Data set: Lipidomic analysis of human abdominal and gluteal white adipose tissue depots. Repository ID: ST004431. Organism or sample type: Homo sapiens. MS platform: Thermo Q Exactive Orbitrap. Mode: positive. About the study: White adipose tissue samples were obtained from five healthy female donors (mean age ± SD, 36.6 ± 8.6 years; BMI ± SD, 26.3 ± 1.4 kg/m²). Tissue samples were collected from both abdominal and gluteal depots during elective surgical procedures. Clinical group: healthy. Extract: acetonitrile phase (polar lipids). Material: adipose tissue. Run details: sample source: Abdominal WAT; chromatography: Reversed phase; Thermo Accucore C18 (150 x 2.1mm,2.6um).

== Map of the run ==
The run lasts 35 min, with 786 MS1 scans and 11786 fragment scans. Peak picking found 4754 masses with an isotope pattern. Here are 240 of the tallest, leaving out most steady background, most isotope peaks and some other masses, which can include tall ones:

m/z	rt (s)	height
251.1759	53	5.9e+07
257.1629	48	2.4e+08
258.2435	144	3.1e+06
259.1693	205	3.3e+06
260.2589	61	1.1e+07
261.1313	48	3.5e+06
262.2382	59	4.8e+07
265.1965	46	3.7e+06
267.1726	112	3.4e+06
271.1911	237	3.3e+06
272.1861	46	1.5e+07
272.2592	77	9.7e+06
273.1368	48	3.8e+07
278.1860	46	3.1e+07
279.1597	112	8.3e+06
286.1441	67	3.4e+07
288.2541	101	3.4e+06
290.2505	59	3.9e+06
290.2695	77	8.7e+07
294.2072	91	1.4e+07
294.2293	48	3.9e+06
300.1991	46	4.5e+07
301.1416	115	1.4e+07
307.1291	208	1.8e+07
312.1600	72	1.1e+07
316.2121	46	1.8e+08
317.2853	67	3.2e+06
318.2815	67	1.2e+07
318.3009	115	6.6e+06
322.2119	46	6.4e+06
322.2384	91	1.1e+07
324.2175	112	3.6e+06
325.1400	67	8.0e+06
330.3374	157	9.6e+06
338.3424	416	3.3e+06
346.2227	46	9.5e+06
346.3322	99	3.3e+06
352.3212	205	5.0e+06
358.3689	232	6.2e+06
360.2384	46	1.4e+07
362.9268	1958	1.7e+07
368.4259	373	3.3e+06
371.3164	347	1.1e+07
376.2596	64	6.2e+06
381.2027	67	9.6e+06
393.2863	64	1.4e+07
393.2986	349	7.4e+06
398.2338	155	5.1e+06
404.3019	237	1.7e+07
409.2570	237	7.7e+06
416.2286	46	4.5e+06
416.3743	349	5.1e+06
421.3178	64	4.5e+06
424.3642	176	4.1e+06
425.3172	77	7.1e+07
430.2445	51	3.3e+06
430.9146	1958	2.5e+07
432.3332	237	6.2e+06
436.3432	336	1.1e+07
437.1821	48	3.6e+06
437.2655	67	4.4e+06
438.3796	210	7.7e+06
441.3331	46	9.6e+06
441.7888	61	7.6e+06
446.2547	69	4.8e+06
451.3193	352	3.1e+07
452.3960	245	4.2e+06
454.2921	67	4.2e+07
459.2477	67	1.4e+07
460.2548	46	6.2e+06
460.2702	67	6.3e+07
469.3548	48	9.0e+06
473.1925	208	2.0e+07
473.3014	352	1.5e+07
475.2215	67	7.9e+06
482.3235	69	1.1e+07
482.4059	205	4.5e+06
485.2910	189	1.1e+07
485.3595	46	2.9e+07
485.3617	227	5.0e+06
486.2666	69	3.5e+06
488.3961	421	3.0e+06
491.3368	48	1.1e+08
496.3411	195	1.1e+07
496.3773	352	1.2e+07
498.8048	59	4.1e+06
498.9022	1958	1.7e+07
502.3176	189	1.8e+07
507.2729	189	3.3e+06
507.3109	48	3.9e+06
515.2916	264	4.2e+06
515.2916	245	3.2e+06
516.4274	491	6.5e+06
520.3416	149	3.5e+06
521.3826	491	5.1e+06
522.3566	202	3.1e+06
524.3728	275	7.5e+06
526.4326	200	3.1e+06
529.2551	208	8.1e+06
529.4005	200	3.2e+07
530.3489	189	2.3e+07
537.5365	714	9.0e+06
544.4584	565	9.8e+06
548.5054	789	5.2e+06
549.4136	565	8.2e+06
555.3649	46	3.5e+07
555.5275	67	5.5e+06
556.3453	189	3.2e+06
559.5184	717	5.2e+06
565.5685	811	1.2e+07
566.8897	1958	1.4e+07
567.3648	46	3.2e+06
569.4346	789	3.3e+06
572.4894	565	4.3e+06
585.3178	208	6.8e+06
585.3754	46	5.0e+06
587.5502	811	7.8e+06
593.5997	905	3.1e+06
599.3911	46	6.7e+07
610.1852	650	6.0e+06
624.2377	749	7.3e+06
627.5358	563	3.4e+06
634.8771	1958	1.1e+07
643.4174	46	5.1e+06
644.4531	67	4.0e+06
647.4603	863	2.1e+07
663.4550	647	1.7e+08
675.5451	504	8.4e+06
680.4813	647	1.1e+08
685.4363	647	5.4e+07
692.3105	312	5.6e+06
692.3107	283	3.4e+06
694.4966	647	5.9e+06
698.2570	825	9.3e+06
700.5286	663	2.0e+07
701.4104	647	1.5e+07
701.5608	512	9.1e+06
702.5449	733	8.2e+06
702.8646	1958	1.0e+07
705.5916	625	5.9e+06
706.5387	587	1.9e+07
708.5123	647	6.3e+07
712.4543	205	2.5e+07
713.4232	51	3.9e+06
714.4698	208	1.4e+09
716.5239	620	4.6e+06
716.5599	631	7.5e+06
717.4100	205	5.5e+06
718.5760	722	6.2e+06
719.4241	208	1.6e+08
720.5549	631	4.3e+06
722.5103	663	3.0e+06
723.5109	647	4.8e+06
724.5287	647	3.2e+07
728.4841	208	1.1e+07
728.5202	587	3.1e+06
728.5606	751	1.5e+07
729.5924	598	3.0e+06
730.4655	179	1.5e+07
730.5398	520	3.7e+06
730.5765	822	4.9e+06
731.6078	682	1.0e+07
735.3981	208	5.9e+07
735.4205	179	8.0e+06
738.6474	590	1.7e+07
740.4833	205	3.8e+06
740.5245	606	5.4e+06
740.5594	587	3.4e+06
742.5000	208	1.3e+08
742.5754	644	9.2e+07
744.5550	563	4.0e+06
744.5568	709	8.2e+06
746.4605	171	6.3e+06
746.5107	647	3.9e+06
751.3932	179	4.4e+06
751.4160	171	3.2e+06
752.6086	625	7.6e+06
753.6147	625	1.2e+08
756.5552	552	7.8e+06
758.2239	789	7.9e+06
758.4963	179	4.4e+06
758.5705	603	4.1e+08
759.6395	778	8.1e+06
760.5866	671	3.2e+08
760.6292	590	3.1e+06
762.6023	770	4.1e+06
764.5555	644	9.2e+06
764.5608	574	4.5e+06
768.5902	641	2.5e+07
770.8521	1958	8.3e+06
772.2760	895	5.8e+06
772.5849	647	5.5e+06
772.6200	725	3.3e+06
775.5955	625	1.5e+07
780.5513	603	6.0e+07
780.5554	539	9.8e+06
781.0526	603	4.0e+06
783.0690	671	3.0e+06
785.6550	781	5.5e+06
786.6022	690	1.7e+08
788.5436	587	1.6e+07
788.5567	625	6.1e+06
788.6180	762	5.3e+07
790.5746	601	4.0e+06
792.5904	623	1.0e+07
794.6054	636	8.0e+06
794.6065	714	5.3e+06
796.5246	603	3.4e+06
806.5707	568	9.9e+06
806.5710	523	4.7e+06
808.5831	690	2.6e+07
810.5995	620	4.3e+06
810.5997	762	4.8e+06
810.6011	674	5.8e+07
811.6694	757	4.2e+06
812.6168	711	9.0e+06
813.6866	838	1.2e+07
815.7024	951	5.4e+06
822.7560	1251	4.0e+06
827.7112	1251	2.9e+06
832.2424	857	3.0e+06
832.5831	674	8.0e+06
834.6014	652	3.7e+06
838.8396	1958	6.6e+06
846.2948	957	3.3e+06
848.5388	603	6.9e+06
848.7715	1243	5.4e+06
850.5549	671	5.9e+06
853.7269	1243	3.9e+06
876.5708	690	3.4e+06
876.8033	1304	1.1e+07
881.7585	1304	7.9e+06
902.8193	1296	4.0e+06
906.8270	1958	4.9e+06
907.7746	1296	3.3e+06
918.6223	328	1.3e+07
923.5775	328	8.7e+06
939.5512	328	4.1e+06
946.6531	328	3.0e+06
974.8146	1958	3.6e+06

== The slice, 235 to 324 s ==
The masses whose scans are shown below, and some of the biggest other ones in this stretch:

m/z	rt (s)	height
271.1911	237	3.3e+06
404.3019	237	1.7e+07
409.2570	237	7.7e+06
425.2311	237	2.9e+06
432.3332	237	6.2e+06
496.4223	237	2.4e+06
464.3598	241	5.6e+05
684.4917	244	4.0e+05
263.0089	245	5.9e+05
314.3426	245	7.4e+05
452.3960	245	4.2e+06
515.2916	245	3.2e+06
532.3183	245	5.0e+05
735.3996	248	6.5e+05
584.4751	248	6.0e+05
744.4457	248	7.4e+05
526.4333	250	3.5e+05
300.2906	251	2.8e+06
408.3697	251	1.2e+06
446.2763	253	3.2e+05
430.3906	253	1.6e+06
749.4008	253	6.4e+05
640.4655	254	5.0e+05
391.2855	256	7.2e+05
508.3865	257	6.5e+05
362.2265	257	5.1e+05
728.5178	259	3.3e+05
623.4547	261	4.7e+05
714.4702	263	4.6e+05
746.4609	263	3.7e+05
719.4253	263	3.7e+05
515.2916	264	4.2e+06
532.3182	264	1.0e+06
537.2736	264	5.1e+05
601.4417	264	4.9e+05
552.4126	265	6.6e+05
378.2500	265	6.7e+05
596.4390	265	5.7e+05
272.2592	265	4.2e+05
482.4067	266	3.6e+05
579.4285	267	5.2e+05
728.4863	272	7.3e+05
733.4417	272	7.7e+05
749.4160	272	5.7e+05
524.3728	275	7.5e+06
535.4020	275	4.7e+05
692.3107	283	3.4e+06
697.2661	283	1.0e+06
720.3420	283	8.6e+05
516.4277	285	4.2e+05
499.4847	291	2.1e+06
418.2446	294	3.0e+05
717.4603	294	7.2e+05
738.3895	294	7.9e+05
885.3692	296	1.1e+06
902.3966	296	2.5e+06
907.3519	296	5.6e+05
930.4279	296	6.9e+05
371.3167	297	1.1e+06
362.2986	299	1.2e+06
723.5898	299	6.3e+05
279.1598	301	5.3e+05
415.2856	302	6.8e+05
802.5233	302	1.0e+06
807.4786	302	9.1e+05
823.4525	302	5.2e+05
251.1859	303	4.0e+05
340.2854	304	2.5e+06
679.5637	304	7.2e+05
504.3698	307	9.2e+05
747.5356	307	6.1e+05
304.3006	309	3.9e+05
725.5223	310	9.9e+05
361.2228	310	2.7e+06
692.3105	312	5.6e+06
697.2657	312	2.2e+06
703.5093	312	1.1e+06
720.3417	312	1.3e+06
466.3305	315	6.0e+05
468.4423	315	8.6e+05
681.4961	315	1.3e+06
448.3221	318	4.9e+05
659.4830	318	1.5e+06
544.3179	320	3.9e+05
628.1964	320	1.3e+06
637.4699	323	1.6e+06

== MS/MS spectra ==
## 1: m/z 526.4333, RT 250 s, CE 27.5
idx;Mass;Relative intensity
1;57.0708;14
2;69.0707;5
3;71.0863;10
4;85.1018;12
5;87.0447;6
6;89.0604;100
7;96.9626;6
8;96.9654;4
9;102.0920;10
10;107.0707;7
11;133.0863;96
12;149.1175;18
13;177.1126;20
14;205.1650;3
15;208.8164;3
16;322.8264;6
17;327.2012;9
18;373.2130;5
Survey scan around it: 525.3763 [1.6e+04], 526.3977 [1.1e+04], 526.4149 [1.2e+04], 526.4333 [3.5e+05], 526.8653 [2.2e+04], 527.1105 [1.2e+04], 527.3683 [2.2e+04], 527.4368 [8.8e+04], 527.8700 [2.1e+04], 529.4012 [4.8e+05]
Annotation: C27H60NO8+; most likely C27H56O8 as [M+NH4]+. No structure assigned. Likely class: Organooxygen compounds.
Ranked candidates for C27H56O8 [M+NH4]+:
CCCCCCCCCCCCCOCCOCCOCCOCCOCCOCCOCCO (0.13)
CC(C)CCCCCCCCCCOCCOCCOCCOCCOCCOCCOCCO (0.07)
CCCCCCCCCCCC(C)OCCOCCOCCOCCOCCOCCOCCO (in silico) (0.04)
none of these (0.76)
Peak assignments:
57.0708 C4H9+
69.0707 C5H9+
71.0863 C5H11+
85.1018 C6H13+
87.0447 C4H7O2+
107.0707 C4H11O3+
149.1175 C7H17O3+

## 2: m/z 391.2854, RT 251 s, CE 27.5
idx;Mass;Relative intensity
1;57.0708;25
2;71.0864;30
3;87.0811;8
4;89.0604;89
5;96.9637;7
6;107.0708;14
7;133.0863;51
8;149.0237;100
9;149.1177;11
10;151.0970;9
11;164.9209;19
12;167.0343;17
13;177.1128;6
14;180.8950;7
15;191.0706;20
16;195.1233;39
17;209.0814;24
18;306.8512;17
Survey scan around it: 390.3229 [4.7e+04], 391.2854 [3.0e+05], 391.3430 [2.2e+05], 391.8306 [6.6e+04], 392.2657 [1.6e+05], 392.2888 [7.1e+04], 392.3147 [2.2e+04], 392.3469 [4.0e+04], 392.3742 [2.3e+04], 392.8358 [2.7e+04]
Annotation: C24H39O4+; most likely C24H38O4 as [M+H]+. No structure assigned.
Ranked candidates for C24H38O4 [M+H]+:
1-O-propyl 2-O-tridecyl benzene-1,2-dicarboxylate, CCCCCCCCCCCCCOC(=O)c1ccccc1C(=O)OCCC (0.14)
CCCCCCCCCCCCCOC(=O)c1ccc(C(=O)OCCC)cc1 (in silico) (0.03)
none of these (0.83)
Peak assignments:
57.0708 C4H9+
71.0864 C5H11+
87.0811 C5H11O+
107.0708 C4H11O3+
149.0237 C8H5O3+
149.1177 C7H17O3+
151.0970 C6H15O4+
167.0343 C8H7O4+
191.0706 C11H11O3+
209.0814 C11H13O4+ loss of C13H26

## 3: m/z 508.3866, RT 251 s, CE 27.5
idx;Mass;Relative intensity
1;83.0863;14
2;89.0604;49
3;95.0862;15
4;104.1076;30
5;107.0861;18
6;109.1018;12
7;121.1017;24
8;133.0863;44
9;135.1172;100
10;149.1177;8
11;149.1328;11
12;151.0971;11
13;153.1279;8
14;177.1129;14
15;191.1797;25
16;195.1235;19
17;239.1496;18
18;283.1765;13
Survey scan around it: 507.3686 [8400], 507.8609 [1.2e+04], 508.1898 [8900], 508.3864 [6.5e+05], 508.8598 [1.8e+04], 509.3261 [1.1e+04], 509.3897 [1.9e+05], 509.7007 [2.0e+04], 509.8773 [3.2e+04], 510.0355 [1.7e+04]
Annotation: Best ion formula, uncertain: C26H54NO8+.
Peak assignments:
83.0863 C6H11+
89.0604 C4H9O2+
95.0862 C7H11+
107.0861 C8H11+
109.1018 C8H13+
121.1017 C9H13+
133.0863 C6H13O3+
135.1172 C10H15+
149.1177 C7H17O3+
149.1328 C11H17+
151.0971 C6H15O4+
153.1279 C10H17O+
177.1129 C8H17O4+
191.1797 C14H23+
195.1235 C8H19O5+
239.1496 C10H23O6+
283.1765 C12H27O7+

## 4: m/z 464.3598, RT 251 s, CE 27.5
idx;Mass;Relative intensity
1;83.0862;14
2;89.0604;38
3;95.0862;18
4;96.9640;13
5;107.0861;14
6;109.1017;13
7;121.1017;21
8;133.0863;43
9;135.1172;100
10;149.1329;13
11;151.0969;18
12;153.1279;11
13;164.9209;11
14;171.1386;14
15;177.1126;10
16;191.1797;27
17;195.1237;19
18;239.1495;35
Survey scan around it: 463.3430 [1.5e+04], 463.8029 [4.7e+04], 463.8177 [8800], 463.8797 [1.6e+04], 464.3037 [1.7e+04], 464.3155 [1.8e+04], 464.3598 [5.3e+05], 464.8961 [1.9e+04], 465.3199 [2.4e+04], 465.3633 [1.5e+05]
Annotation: Best ion formula, uncertain: C24H50NO7+. The call may need more than this one scan.
Ranked candidates for C24H46O7 [M+NH4]+:
Tetraethylene glycol di(2-ethylhexanoate), CCCCC(CC)C(=O)OCCOCCOCCOCCOC(=O)C(CC)CCCC (0.48)
2-[2-[2-(2-octanoyloxyethoxy)ethoxy]ethoxy]ethyl octanoate, CCCCCCCC(=O)OCCOCCOCCOCCOC(=O)CCCCCCC (0.03)
none of these (0.49)
Peak assignments:
83.0862 C6H11+
95.0862 C7H11+
107.0861 C8H11+
109.1017 C8H13+
121.1017 C9H13+
135.1172 C10H15+
149.1329 C11H17+
151.0969 C6H15O4+
153.1279 C10H17O+
171.1386 C10H19O2+
191.1797 C14H23+
195.1237 C8H19O5+
239.1495 C10H23O6+

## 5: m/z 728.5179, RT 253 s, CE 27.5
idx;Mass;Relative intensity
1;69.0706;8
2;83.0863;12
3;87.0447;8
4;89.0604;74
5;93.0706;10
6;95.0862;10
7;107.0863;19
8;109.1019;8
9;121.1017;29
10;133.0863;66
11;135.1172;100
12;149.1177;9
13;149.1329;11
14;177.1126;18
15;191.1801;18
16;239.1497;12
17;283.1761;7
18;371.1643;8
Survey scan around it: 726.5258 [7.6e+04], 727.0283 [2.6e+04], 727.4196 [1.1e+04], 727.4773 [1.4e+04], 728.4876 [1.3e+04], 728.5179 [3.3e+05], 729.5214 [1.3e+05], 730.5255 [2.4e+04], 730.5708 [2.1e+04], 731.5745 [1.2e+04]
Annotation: Best ion formula, uncertain: C36H74NO13+. The call may need more than this one scan.
Ranked candidates for C36H70O13 [M+NH4]+:
CCCCCCCCCC(=O)OCCOCCOCCOCCOCCOCCOCCOCCOCCOCCOC(=O)CCCCC (0.12)
CCCCC(CC)C(=O)OCCOCCOCCOCCOCCOCCOCCOCCOCCOCCOC(=O)C(CC)CCCC (0.08)
CCCCCCCC(=O)OCCOCCOCCOCCOCCOCCOCCOCCOCCOCCOC(=O)C(CC)CCCC (0.04)
none of these (0.76)
Peak assignments:
69.0706 C5H9+
83.0863 C6H11+
87.0447 C4H7O2+
89.0604 C4H9O2+
93.0706 C7H9+
95.0862 C7H11+
107.0863 C8H11+
109.1019 C8H13+
121.1017 C9H13+
133.0863 C6H13O3+
135.1172 C10H15+
149.1177 C7H17O3+
149.1329 C11H17+
177.1126 C8H17O4+
191.1801 C14H23+
239.1497 C10H23O6+
283.1761 C12H27O7+

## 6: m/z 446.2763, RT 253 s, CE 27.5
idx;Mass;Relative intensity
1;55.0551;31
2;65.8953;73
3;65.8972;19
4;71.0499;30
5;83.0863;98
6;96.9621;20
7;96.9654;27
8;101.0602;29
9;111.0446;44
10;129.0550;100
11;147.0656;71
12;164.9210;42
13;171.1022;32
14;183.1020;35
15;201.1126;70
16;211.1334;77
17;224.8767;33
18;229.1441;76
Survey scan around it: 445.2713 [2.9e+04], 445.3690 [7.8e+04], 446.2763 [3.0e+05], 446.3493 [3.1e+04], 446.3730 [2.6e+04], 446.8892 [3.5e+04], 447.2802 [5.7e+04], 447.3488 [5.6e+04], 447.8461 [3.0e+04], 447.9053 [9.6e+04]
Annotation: C22H40NO8+; most likely C22H36O8 as [M+NH4]+. No structure assigned.
Ranked candidates for C22H36O8 [M+NH4]+:
O=C1CCCCC(=O)OCCCCOC(=O)CCCCC(=O)OCCCCCCO1 (in silico) (0.09)
CC1(C)COC(=O)CCCCC(=O)OCC(C)(C)COC(=O)CCCCC(=O)OC1 (0.04)
O=C1CCCCCCC(=O)OCCCCOC(=O)CCCCC(=O)OCCCCO1 (in silico) (0.03)
none of these (0.84)
Peak assignments:
55.0551 C4H7+
71.0499 C4H7O+
83.0863 C6H11+
101.0602 C5H9O2+
111.0446 C6H7O2+
129.0550 C6H9O3+
147.0656 C6H11O4+
171.1022 C9H15O3+
183.1020 C10H15O3+
201.1126 C10H17O4+
211.1334 C12H19O3+
229.1441 C12H21O4+

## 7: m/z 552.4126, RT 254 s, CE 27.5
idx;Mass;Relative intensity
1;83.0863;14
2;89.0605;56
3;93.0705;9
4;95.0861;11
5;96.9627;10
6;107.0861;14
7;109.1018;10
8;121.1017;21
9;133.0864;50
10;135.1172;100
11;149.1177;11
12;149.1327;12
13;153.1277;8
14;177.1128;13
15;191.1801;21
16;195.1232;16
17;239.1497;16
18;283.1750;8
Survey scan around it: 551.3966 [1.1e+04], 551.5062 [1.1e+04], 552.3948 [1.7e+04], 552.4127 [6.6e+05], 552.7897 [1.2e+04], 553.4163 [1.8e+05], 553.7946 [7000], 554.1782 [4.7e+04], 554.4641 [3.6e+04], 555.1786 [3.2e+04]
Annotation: Best ion formula, uncertain: C28H58NO9+.
Peak assignments:
83.0863 C6H11+
89.0605 C4H9O2+
93.0705 C7H9+
95.0861 C7H11+
107.0861 C8H11+
109.1018 C8H13+
121.1017 C9H13+
133.0864 C6H13O3+
135.1172 C10H15+
149.1177 C7H17O3+
149.1327 C11H17+
153.1277 C10H17O+
177.1128 C8H17O4+
191.1801 C14H23+
195.1232 C8H19O5+
239.1497 C10H23O6+

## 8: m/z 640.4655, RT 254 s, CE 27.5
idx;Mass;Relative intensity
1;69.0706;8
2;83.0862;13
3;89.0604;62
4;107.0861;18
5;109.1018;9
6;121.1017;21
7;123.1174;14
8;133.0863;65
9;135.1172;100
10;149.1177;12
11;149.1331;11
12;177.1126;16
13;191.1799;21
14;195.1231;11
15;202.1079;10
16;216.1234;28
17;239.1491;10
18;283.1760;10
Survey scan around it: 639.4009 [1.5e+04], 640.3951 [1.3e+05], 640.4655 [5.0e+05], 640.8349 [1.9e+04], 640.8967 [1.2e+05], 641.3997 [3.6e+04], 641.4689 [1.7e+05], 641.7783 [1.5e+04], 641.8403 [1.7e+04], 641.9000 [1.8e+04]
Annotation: Best ion formula, uncertain: C32H66NO11+. The call may need more than this one scan.
Peak assignments:
69.0706 C5H9+
83.0862 C6H11+
89.0604 C4H9O2+
107.0861 C8H11+
109.1018 C8H13+
121.1017 C9H13+
123.1174 C9H15+
133.0863 C6H13O3+
135.1172 C10H15+
149.1177 C7H17O3+
149.1331 C11H17+
177.1126 C8H17O4+
191.1799 C14H23+
195.1231 C8H19O5+
202.1079 C9H16NO4+
216.1234 C10H18NO4+
239.1491 C10H23O6+
283.1760 C12H27O7+

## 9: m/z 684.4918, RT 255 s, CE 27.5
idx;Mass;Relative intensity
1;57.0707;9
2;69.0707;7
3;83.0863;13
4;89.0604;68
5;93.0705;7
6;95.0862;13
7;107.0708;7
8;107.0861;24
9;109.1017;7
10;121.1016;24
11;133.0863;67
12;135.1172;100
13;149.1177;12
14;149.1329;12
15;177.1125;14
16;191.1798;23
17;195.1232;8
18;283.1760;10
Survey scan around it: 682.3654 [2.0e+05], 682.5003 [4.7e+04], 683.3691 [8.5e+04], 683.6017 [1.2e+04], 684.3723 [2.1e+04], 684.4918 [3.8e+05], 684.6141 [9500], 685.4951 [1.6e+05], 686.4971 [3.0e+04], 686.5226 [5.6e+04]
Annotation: C34H70NO12+; most likely C34H66O12 as [M+NH4]+. No structure assigned.
Ranked candidates for C34H66O12 [M+NH4]+:
CC(C)CC(C)(C#CC(C)(CC(C)C)OCCOCCOCCOCCOCCO)OCCOCCOCCOCCOCCO (0.35)
none of these (0.65)
Peak assignments:
57.0707 C4H9+
69.0707 C5H9+
83.0863 C6H11+
89.0604 C4H9O2+
93.0705 C7H9+
95.0862 C7H11+
107.0708 C4H11O3+
107.0861 C8H11+
109.1017 C8H13+
121.1016 C9H13+
133.0863 C6H13O3+
135.1172 C10H15+
149.1177 C7H17O3+
149.1329 C11H17+
177.1125 C8H17O4+
191.1798 C14H23+
195.1232 C8H19O5+
283.1760 C12H27O7+

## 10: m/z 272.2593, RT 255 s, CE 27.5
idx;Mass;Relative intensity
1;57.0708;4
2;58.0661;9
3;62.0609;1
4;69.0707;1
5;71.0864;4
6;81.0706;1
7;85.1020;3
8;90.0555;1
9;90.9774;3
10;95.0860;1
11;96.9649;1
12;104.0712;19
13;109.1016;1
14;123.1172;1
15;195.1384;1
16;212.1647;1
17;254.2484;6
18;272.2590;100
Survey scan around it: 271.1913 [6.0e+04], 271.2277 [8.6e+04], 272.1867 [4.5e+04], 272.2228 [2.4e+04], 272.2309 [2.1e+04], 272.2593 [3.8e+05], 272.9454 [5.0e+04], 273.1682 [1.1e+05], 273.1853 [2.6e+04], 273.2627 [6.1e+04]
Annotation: [M+H]+ of C16H33NO2; probably 2-(Dodecyldimethylammonio)acetate, CCCCCCCCCCCC[N+](C)(C)CC(=O)[O-] or a near isomer.
Peak assignments:
57.0708 C4H9+
58.0661 C3H8N+
62.0609 C2H8NO+
69.0707 C5H9+
71.0864 C5H11+
81.0706 C6H9+
85.1020 C6H13+ loss of C10H21NO2
90.0555 C3H8NO2+ loss of C13H26
95.0860 C7H11+
104.0712 C4H10NO2+ loss of C12H24
109.1016 C8H13+
123.1172 C9H15+
254.2484 C16H32NO+ loss of H2O
272.2590 precursor

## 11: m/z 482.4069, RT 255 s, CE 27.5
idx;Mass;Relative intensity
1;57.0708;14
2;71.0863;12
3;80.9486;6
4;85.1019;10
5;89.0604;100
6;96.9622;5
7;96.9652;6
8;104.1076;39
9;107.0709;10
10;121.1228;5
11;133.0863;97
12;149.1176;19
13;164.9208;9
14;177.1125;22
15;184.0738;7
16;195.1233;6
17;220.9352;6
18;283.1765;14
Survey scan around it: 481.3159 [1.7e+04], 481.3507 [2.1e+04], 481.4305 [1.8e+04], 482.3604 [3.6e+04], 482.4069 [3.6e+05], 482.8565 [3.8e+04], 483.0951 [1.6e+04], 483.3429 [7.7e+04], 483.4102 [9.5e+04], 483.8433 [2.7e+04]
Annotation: Best ion formula, uncertain: C25H56NO7+.
Peak assignments:
57.0708 C4H9+
71.0863 C5H11+
85.1019 C6H13+
107.0709 C4H11O3+
149.1176 C7H17O3+
195.1233 C8H19O5+
283.1765 C12H27O7+ loss of C13H29N

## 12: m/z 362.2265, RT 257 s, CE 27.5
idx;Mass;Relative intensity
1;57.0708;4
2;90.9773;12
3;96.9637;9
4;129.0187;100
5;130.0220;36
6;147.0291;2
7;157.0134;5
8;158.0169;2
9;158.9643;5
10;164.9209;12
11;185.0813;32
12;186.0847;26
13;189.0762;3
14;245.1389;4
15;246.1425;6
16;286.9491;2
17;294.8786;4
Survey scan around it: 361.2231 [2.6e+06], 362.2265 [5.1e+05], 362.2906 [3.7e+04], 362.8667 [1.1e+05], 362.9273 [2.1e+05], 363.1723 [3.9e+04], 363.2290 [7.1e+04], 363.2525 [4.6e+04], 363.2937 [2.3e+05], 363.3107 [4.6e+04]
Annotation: [M+H]+ of C18H32O7, probably Tributyl citrate, CCCCOC(=O)CC(O)(CC(=O)OCCCC)C(=O)OCCCC. What was isolated is the M+1 isotope of that ion.

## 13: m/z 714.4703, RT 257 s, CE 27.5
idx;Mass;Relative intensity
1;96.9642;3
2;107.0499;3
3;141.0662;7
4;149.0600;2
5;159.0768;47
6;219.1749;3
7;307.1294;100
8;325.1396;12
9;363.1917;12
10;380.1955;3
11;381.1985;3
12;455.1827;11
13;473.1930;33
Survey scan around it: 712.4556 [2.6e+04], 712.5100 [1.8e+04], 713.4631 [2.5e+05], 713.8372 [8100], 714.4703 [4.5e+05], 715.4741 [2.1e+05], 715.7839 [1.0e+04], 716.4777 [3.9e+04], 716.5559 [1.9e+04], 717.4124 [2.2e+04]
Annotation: [M+NH4]+ of C40H60N2O8, probably Antioxidant 697, CC(C)(C)c1cc(CCC(=O)OCCNC(=O)C(=O)NCCOC(=O)CCc2cc(C(C)(C)C)c(O)c(C(C)(C)C)c2)cc(C(C)(C)C)c1O.
Ranked candidates for C40H60N2O8 [M+NH4]+:
Antioxidant 697, CC(C)(C)c1cc(CCC(=O)OCCNC(=O)C(=O)NCCOC(=O)CCc2cc(C(C)(C)C)c(O)c(C(C)(C)C)c2)cc(C(C)(C)C)c1O (0.84)
none of these (0.16)
Peak assignments:
141.0662 C6H9N2O2+
159.0768 C6H11N2O3+
307.1294 C15H19N2O5+
325.1396 C15H21N2O6+
363.1917 C19H27N2O5+
473.1930 C24H29N2O8+

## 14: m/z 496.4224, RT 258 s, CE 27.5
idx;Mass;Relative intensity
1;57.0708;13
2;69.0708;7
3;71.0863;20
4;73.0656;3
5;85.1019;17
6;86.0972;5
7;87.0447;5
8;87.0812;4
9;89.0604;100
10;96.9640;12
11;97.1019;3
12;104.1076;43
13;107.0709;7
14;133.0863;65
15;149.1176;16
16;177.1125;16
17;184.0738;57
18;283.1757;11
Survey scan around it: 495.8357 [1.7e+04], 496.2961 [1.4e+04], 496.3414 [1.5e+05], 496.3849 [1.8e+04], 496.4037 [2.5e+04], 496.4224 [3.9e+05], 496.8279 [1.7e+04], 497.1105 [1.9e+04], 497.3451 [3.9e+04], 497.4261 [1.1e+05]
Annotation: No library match. No formula scored well. Small ions: 149.1176 C7H17O3+, 133.0863 C6H13O3+, 107.0709 C4H11O3+, 104.1076 C5H14NO+, 89.0604 C4H9O2+, 86.0972 C5H12N+, 85.1019 C6H13+. Commonly read as 133.0863 (polyethylene glycol unit), 104.1076 (choline), 89.0604 (polyethylene glycol unit), though other structures fit.

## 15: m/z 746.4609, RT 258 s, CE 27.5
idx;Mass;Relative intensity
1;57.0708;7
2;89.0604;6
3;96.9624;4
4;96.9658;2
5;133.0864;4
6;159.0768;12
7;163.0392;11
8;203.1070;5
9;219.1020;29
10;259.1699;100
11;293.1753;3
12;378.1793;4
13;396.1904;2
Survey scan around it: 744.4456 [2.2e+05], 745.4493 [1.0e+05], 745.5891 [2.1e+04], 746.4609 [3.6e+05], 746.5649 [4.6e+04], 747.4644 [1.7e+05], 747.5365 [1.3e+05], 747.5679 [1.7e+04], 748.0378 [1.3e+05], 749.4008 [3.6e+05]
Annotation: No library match. Formula candidates: C40H64N3O10+, score 0.10. Small ions: 159.0768 C6H11N2O3+, 89.0604 C4H9O2+.

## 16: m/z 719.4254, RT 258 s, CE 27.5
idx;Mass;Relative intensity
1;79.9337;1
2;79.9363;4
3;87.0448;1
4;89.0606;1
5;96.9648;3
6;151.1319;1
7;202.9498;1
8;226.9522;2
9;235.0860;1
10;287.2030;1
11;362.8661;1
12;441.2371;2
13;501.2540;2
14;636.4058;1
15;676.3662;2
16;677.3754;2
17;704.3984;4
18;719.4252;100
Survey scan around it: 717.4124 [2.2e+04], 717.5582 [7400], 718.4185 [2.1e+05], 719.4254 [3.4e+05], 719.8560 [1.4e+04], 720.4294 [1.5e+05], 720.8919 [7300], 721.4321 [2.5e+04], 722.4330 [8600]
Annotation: Best ion formula, uncertain: C40H60N2NaO8+. This ion alone may not settle the call.

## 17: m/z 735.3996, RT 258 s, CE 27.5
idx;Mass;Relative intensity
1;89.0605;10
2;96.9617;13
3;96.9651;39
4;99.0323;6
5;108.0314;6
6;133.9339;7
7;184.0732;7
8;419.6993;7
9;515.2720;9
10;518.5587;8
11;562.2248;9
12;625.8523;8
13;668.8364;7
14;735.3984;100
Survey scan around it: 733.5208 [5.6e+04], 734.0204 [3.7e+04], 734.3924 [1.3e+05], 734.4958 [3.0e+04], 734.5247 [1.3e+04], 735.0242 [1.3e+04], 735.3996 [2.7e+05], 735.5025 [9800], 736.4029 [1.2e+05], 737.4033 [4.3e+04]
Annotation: Best ion formula, uncertain: C40H60KN2O8+. This ion alone may not settle the call.

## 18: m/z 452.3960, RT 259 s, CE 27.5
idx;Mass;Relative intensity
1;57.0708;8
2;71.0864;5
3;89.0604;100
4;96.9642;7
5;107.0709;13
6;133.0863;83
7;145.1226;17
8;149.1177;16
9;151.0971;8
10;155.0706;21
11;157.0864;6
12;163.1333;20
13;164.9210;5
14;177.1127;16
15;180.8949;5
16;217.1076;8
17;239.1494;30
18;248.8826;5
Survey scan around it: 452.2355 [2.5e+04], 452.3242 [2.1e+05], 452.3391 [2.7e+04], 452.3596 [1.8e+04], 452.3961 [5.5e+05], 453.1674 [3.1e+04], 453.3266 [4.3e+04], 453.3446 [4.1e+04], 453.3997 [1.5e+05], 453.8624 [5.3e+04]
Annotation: C24H54NO6+; most likely C24H50O6 as [M+NH4]+. No structure assigned.
Ranked candidates for C24H50O6 [M+NH4]+:
CCCCCCCCCCCCCCOCCOCCOCCOCCOCCO (0.30)
CCCCCCCCCCOCCOCCOCCOCCOCCOCCCC (0.09)
none of these (0.61)
Peak assignments:
57.0708 C4H9+
71.0864 C5H11+
107.0709 C4H11O3+
145.1226 C8H17O2+
149.1177 C7H17O3+
151.0971 C6H15O4+
155.0706 C8H11O3+
157.0864 C8H13O3+
163.1333 C8H19O3+
239.1494 C10H23O6+

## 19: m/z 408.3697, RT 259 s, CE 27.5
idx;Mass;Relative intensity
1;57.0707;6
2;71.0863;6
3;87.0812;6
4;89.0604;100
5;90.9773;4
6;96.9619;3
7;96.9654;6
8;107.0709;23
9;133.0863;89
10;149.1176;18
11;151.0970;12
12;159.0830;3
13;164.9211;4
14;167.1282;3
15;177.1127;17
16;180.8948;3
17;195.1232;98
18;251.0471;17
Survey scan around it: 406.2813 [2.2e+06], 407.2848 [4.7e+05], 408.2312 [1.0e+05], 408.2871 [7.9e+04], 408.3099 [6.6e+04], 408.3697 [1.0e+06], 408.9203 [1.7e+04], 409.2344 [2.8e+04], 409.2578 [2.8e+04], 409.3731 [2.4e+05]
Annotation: Tentatively 2-[2-[2-(2-tetradecoxyethoxy)ethoxy]ethoxy]ethanol, CCCCCCCCCCCCCCOCCOCCOCCOCCO or a related isomer (C22H46O5, [M+NH4]+). Likely class: Organooxygen compounds.
Peak assignments:
57.0707 C4H9+
71.0863 C5H11+
87.0812 C5H11O+
107.0709 C4H11O3+
149.1176 C7H17O3+
151.0970 C6H15O4+
195.1232 C8H19O5+

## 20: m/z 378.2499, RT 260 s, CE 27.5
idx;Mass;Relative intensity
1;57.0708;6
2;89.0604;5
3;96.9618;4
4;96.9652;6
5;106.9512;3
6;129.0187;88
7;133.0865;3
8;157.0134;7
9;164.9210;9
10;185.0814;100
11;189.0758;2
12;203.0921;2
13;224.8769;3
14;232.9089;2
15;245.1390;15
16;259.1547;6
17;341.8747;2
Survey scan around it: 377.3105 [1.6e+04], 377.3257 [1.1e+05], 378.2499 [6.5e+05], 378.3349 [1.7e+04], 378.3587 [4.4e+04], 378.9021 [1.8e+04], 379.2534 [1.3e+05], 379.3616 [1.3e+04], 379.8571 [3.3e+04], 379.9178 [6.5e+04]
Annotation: [M+NH4]+ of C18H32O7, probably Tributyl citrate, CCCCOC(=O)CC(O)(CC(=O)OCCCC)C(=O)OCCCC.
Ranked candidates for C18H32O7 [M+NH4]+:
Tributyl citrate, CCCCOC(=O)CC(O)(CC(=O)OCCCC)C(=O)OCCCC (0.73)
tris(2-methylpropyl) 2-hydroxypropane-1,2,3-tricarboxylate, CC(C)COC(=O)CC(O)(CC(=O)OCC(C)C)C(=O)OCC(C)C (0.05)
dibutyl 2-(1-butylperoxyethenyl)-2-hydroxybutanedioate, C=C(OOCCCC)C(O)(CC(=O)OCCCC)C(=O)OCCCC (0.03)
none of these (0.19)
Peak assignments:
57.0708 C4H9+
89.0604 C4H9O2+
129.0187 C5H5O4+
157.0134 C6H5O5+
185.0814 C9H13O4+
245.1390 C12H21O5+ loss of C6H15NO2
259.1547 C13H23O5+ loss of C5H13NO2

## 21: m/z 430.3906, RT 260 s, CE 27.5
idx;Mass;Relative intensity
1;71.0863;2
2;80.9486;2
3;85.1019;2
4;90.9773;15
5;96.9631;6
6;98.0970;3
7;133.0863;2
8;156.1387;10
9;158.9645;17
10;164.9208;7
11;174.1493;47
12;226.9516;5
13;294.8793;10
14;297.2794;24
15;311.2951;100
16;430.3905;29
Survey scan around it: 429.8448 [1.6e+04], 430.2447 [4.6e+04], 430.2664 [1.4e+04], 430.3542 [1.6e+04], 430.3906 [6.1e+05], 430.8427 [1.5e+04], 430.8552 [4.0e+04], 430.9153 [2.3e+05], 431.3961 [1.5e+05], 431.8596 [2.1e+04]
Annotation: C25H52NO4+; most likely C25H51NO4 as [M+H]+. No structure assigned. Likely class: Fatty Acyls. A better scan would help confirm this.
Ranked candidates for C25H51NO4 [M+H]+:
CCCCCCCCCCCCCCCC(=O)OC(C)CN(CC(C)O)CC(C)O (in silico) (0.11)
none of these (0.89)
Peak assignments:
156.1387 C9H18NO+
174.1493 C9H20NO2+
297.2794 C19H37O2+ loss of C6H15NO2
311.2951 C20H39O2+ loss of C5H13NO2
430.3905 precursor

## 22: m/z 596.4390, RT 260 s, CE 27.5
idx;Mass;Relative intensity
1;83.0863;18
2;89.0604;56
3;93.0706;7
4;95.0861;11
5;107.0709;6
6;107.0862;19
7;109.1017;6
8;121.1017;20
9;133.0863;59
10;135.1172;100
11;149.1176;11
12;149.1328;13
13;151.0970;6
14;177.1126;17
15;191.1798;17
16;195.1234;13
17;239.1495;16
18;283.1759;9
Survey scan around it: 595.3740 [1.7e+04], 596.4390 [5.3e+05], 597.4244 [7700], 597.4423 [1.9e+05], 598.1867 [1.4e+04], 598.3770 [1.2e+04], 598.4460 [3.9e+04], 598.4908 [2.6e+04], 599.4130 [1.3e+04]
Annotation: Best ion formula, uncertain: C30H62NO10+.
Peak assignments:
83.0863 C6H11+
89.0604 C4H9O2+
93.0706 C7H9+
95.0861 C7H11+
107.0709 C4H11O3+
107.0862 C8H11+
109.1017 C8H13+
121.1017 C9H13+
133.0863 C6H13O3+
135.1172 C10H15+
149.1176 C7H17O3+
149.1328 C11H17+
151.0970 C6H15O4+
177.1126 C8H17O4+
191.1798 C14H23+
195.1234 C8H19O5+
239.1495 C10H23O6+
283.1759 C12H27O7+

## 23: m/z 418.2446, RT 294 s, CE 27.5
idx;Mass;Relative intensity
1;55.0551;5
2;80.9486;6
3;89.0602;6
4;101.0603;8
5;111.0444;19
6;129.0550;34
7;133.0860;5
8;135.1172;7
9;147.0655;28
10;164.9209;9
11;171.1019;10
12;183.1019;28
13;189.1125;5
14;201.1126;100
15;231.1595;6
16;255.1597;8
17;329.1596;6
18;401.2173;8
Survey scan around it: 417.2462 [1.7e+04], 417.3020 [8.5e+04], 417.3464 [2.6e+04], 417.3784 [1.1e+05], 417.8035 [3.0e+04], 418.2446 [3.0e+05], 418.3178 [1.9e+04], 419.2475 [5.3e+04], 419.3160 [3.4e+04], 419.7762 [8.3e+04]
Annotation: Ion formula C20H36NO8+; adduct and structure open.
Peak assignments:
55.0551 C4H7+
89.0602 C4H9O2+
101.0603 C5H9O2+
111.0444 C6H7O2+
129.0550 C6H9O3+
133.0860 C6H13O3+
135.1172 C10H15+
147.0655 C6H11O4+
171.1019 C9H15O3+
183.1019 C10H15O3+
189.1125 C9H17O4+
201.1126 C10H17O4+
231.1595 C12H23O4+ loss of C8H13NO4
255.1597 C14H23O4+ loss of C6H13NO4
329.1596 C16H25O7+ loss of C4H11NO
401.2173 C20H33O8+ loss of NH3

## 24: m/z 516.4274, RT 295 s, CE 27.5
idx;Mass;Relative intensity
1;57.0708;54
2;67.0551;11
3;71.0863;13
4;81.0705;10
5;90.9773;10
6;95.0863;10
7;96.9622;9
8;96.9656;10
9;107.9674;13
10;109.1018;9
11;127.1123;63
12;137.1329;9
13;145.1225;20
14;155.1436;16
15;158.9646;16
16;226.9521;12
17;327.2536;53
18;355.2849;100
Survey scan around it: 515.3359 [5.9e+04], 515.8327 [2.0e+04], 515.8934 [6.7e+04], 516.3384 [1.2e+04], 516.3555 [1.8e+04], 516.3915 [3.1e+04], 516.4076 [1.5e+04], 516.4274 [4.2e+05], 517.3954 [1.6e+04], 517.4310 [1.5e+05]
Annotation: C29H58NO6+; most likely C29H54O6 as [M+NH4]+. No structure assigned. Likely class: Glycerolipids.
Peak assignments:
57.0708 C4H9+
67.0551 C5H7+
71.0863 C5H11+
81.0705 C6H9+
95.0863 C7H11+
109.1018 C8H13+
127.1123 C8H15O+
137.1329 C10H17+
145.1225 C8H17O2+
155.1436 C10H19O+
327.2536 C19H35O4+ loss of C10H23NO2
355.2849 C21H39O4+ loss of C8H19NO2

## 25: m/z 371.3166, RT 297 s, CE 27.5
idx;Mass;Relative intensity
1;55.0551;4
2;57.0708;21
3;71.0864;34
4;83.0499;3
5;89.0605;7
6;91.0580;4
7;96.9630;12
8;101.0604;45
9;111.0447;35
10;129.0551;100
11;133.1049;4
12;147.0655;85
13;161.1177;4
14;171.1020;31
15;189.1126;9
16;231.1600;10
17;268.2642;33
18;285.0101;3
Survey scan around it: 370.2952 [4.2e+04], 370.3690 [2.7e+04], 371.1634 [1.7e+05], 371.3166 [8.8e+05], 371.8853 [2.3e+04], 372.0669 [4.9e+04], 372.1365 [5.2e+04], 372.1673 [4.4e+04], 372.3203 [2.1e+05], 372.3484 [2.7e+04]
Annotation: Tentative: Di(2-ethylhexyl) adipate (C22H42O4, [M+H]+), CCCCC(CC)COC(=O)CCCCC(=O)OCC(CC)CCCC, or a close isomer.
Peak assignments:
55.0551 C4H7+
57.0708 C4H9+
71.0864 C5H11+
101.0604 C5H9O2+
111.0447 C6H7O2+
129.0551 C6H9O3+
147.0655 C6H11O4+

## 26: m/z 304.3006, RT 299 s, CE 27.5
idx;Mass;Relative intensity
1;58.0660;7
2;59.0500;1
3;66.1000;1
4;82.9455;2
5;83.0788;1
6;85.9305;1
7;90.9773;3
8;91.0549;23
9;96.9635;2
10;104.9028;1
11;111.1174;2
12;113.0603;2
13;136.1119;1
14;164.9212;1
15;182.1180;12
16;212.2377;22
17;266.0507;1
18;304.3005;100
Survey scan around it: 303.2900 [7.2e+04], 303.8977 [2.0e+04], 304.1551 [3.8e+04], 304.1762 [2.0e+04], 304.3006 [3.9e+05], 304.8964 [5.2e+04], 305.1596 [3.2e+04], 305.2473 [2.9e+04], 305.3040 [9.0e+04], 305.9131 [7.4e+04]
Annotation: [M]+ of C21H38N: Benzododecinium, CCCCCCCCCCCC[N+](C)(C)Cc1ccccc1, or an isomer much like it. Likely class: Benzene and substituted derivatives.
Peak assignments:
58.0660 C3H8N+
91.0549 C7H7+
111.1174 C8H15+ loss of C13H23N
212.2377 C14H30N+ loss of C7H8
304.3005 precursor

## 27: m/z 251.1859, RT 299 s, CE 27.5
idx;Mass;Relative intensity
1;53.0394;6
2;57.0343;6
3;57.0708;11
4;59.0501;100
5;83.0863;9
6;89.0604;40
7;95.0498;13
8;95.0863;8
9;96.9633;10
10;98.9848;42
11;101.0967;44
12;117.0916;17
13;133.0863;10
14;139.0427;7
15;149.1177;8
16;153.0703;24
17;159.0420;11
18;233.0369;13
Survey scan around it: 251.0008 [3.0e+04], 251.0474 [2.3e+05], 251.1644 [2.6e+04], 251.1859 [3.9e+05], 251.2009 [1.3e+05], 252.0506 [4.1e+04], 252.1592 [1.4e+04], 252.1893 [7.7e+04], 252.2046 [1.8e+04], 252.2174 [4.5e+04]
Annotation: C12H27O5+; most likely C12H26O5 as [M+H]+. No structure assigned.
Peak assignments:
53.0394 C4H5+
57.0343 C3H5O+
57.0708 C4H9+ loss of C8H18O5
59.0501 C3H7O+ loss of C9H20O4
83.0863 C6H11+
89.0604 C4H9O2+ loss of C8H18O3
95.0498 C6H7O+
95.0863 C7H11+
101.0967 C6H13O+ loss of C6H14O4
117.0916 C6H13O2+ loss of C6H14O3
133.0863 C6H13O3+ loss of C6H14O2
149.1177 C7H17O3+ loss of C5H10O2

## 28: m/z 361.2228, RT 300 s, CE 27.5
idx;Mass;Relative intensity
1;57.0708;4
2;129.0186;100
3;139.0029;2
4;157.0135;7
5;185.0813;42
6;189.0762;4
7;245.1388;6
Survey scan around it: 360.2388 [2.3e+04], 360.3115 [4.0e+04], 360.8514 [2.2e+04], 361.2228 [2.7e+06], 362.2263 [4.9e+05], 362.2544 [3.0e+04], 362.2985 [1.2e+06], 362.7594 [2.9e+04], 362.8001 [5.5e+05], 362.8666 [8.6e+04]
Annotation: C18H32O7, seen as [M+H]+. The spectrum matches Tributyl citrate, CCCCOC(=O)CC(O)(CC(=O)OCCCC)C(=O)OCCCC (MSI level 2).
Peak assignments:
57.0708 C4H9+
129.0186 C5H5O4+
157.0135 C6H5O5+
185.0813 C9H13O4+ loss of C9H20O3

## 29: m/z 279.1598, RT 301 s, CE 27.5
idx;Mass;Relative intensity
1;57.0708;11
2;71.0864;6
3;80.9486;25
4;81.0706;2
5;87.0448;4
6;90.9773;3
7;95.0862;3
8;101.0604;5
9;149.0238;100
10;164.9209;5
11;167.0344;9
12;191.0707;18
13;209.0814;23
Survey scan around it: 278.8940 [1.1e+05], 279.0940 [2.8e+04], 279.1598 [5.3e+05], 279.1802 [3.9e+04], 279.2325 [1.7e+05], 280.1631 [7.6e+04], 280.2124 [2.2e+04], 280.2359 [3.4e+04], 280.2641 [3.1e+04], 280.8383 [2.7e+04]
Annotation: C16H23O4+; most likely C16H22O4 as [M+H]+. No structure assigned.
Ranked candidates for C16H22O4 [M+H]+:
2-O-pentan-2-yl 1-O-propyl benzene-1,2-dicarboxylate, CCCOC(=O)c1ccccc1C(=O)OC(C)CCC (0.06)
Dibutyl phthalate, CCCCOC(=O)c1ccccc1C(=O)OCCCC (0.04)
Diisobutyl phthalate, CC(C)COC(=O)c1ccccc1C(=O)OCC(C)C (0.03)
none of these (0.87)
Peak assignments:
57.0708 C4H9+
71.0864 C5H11+
101.0604 C5H9O2+ loss of C11H14O2
149.0238 C8H5O3+ loss of C8H18O
167.0344 C8H7O4+ loss of C8H16
191.0707 C11H11O3+ loss of C5H12O
209.0814 C11H13O4+ loss of C5H10

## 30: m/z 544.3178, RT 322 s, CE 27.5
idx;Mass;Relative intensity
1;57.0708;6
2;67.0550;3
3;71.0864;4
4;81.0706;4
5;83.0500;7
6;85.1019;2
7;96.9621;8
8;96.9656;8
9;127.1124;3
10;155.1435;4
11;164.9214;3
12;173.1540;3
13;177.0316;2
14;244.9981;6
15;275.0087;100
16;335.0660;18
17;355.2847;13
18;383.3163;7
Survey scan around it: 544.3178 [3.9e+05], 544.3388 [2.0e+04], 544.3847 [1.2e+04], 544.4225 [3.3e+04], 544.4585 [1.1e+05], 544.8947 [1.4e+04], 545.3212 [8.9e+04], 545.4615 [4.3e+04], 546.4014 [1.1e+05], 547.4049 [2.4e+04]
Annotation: Best ion formula, uncertain: C29H48NNaO5P+. This ion alone may not settle the call.
Peak assignments:
57.0708 C4H9+
71.0864 C5H11+
81.0706 C6H9+
83.0500 C5H7O+
155.1435 C10H19O+
244.9981 C10H7NaO4P+
275.0087 C11H9NaO5P+

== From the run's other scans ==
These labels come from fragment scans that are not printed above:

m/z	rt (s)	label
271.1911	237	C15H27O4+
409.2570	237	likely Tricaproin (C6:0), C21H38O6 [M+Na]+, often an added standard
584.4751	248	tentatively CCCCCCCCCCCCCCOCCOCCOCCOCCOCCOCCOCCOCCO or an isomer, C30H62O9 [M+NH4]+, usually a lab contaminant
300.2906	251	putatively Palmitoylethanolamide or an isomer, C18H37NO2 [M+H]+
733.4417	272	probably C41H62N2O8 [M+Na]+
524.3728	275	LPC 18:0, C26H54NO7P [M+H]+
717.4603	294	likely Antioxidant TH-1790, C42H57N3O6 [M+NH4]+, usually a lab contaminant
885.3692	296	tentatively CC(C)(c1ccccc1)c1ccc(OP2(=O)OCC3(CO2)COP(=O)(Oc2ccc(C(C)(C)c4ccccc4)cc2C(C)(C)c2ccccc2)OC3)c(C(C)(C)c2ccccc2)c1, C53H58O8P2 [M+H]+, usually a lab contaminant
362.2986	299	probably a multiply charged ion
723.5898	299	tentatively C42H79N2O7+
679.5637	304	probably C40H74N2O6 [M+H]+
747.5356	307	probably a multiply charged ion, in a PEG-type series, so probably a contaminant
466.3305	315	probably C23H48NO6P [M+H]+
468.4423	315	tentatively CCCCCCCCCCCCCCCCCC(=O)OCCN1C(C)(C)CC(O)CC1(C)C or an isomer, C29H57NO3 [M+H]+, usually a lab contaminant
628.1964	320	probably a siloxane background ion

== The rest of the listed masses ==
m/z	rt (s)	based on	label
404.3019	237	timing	probably [M+NH4]+ of the molecule that gives 409.2570 (likely Tricaproin (C6:0)), often an added standard
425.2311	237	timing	probably [M+K]+ of the molecule that gives 409.2570 (likely Tricaproin (C6:0)), often an added standard
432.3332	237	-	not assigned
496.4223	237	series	likely an ethoxylated polymer, one of a series 44.026 Da apart in neutral mass
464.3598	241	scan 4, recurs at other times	tentatively C24H50NO7+ (perhaps background, or a peak's tail)
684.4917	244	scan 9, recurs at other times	probably C34H66O12 [M+NH4]+ (perhaps background, or a peak's tail)
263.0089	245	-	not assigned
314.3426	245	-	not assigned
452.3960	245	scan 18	probably C24H50O6 [M+NH4]+, in a PEG-type series, so probably a contaminant
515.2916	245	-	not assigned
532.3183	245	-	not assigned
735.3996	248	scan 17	tentatively C40H60KN2O8+
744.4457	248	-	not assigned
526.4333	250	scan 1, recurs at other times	probably C27H56O8 [M+NH4]+ (perhaps background, or a peak's tail)
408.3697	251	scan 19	tentatively 2-[2-[2-(2-tetradecoxyethoxy)ethoxy]ethoxy]ethanol or an isomer, C22H46O5 [M+NH4]+, usually a lab contaminant
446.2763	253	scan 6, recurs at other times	probably C22H36O8 [M+NH4]+ (perhaps background, or a peak's tail)
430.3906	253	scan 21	probably C25H51NO4 [M+H]+
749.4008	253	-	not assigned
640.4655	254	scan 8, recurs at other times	tentatively C32H66NO11+ (perhaps background, or a peak's tail)
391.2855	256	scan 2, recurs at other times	probably C24H38O4 [M+H]+ (perhaps background, or a peak's tail)
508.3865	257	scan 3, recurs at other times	tentatively C26H54NO8+ (perhaps background, or a peak's tail)
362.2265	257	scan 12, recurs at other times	perhaps an isotope peak of C18H33O7+ (perhaps background, or a peak's tail)
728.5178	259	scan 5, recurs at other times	tentatively C36H74NO13+ (perhaps background, or a peak's tail)
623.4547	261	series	likely an ethoxylated polymer, one of a series 44.026 Da apart in neutral mass
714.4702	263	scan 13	likely Antioxidant 697, C40H60N2O8 [M+NH4]+, usually a lab contaminant
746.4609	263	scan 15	not assigned
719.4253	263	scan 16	tentatively C40H60N2NaO8+
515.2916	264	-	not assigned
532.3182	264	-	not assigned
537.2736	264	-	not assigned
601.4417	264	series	likely an ethoxylated polymer, one of a series 44.026 Da apart in neutral mass
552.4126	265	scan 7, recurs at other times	tentatively C28H58NO9+ (perhaps background, or a peak's tail)
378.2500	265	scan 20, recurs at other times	likely Tributyl citrate, C18H32O7 [M+NH4]+, usually a lab contaminant (perhaps background, or a peak's tail)
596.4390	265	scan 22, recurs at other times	tentatively C30H62NO10+ (perhaps background, or a peak's tail)
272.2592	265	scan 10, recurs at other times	likely 2-(Dodecyldimethylammonio)acetate or an isomer, C16H33NO2 [M+H]+, usually a lab contaminant (perhaps background, or a peak's tail)
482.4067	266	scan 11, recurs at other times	tentatively C25H56NO7+ (perhaps background, or a peak's tail)
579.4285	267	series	likely an ethoxylated polymer, one of a series 44.026 Da apart in neutral mass
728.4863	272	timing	probably [M+NH4]+ of the molecule that gives 733.4417 (C41H62N2O8)
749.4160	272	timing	probably [M+K]+ of the molecule that gives 733.4417 (C41H62N2O8)
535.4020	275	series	likely an ethoxylated polymer, one of a series 44.026 Da apart in neutral mass
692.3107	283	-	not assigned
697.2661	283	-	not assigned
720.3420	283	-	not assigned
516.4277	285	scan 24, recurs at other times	probably C29H54O6 [M+NH4]+ (perhaps background, or a peak's tail)
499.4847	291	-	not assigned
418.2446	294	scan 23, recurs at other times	C20H36NO8+ (perhaps background, or a peak's tail)
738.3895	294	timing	probably [M+K]+ of the molecule that gives 717.4603 (likely Antioxidant TH-1790), usually a lab contaminant
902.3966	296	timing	probably [M+NH4]+ of the molecule that gives 885.3692 (C53H58O8P2), usually a lab contaminant
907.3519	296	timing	probably [M+Na]+ of the molecule that gives 885.3692 (C53H58O8P2), usually a lab contaminant
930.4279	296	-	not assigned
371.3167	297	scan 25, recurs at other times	tentatively Di(2-ethylhexyl) adipate or an isomer, C22H42O4 [M+H]+, usually a lab contaminant (perhaps background, or a peak's tail)
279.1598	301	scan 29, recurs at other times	probably C16H22O4 [M+H]+ (perhaps background, or a peak's tail)
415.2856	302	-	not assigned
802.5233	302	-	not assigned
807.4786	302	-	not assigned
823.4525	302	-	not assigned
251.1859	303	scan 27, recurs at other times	probably C12H26O5 [M+H]+ (perhaps background, or a peak's tail)
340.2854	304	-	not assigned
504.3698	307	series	likely an ethoxylated polymer, one of a series 44.026 Da apart in neutral mass
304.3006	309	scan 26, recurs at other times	Benzododecinium or an isomer, C21H38N [M]+, usually a lab contaminant (perhaps background, or a peak's tail)
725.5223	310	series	likely an ethoxylated polymer, one of a series 44.026 Da apart in neutral mass
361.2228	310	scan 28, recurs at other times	putatively Tributyl citrate, C18H32O7 [M+H]+, usually a lab contaminant (perhaps background, or a peak's tail)
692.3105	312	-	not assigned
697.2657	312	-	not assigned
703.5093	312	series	likely an ethoxylated polymer, one of a series 44.026 Da apart in neutral mass
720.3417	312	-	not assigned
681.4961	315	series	likely an ethoxylated polymer, one of a series 44.026 Da apart in neutral mass
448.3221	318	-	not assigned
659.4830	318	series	likely an ethoxylated polymer, one of a series 44.026 Da apart in neutral mass
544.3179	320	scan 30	tentatively C29H48NNaO5P+
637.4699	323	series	likely an ethoxylated polymer, one of a series 44.026 Da apart in neutral mass

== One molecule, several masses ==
- At 237 s, 3 masses probably come from one molecule, likely Tricaproin (C6:0) (C21H38O6), often an added standard: 409.2570 [M+Na]+, 404.3019 [M+NH4]+ and 425.2311 [M+K]+.
- At 272 s, 3 masses probably come from one molecule, C41H62N2O8: 733.4417 [M+Na]+, 728.4863 [M+NH4]+ and 749.4160 [M+K]+.
- At 294 s, 2 masses probably come from one molecule, likely Antioxidant TH-1790 (C42H57N3O6), usually a lab contaminant: 717.4603 [M+NH4]+ and 738.3895 [M+K]+.
- At 296 s, 3 masses probably come from one molecule, tentatively CC(C)(c1ccccc1)c1ccc(OP2(=O)OCC3(CO2)COP(=O)(Oc2ccc(C(C)(C)c4ccccc4)cc2C(C)(C)c2ccccc2)OC3)c(C(C)(C)c2ccccc2)c1 (C53H58O8P2), usually a lab contaminant: 885.3692 [M+H]+, 907.3519 [M+Na]+ and 902.3966 [M+NH4]+.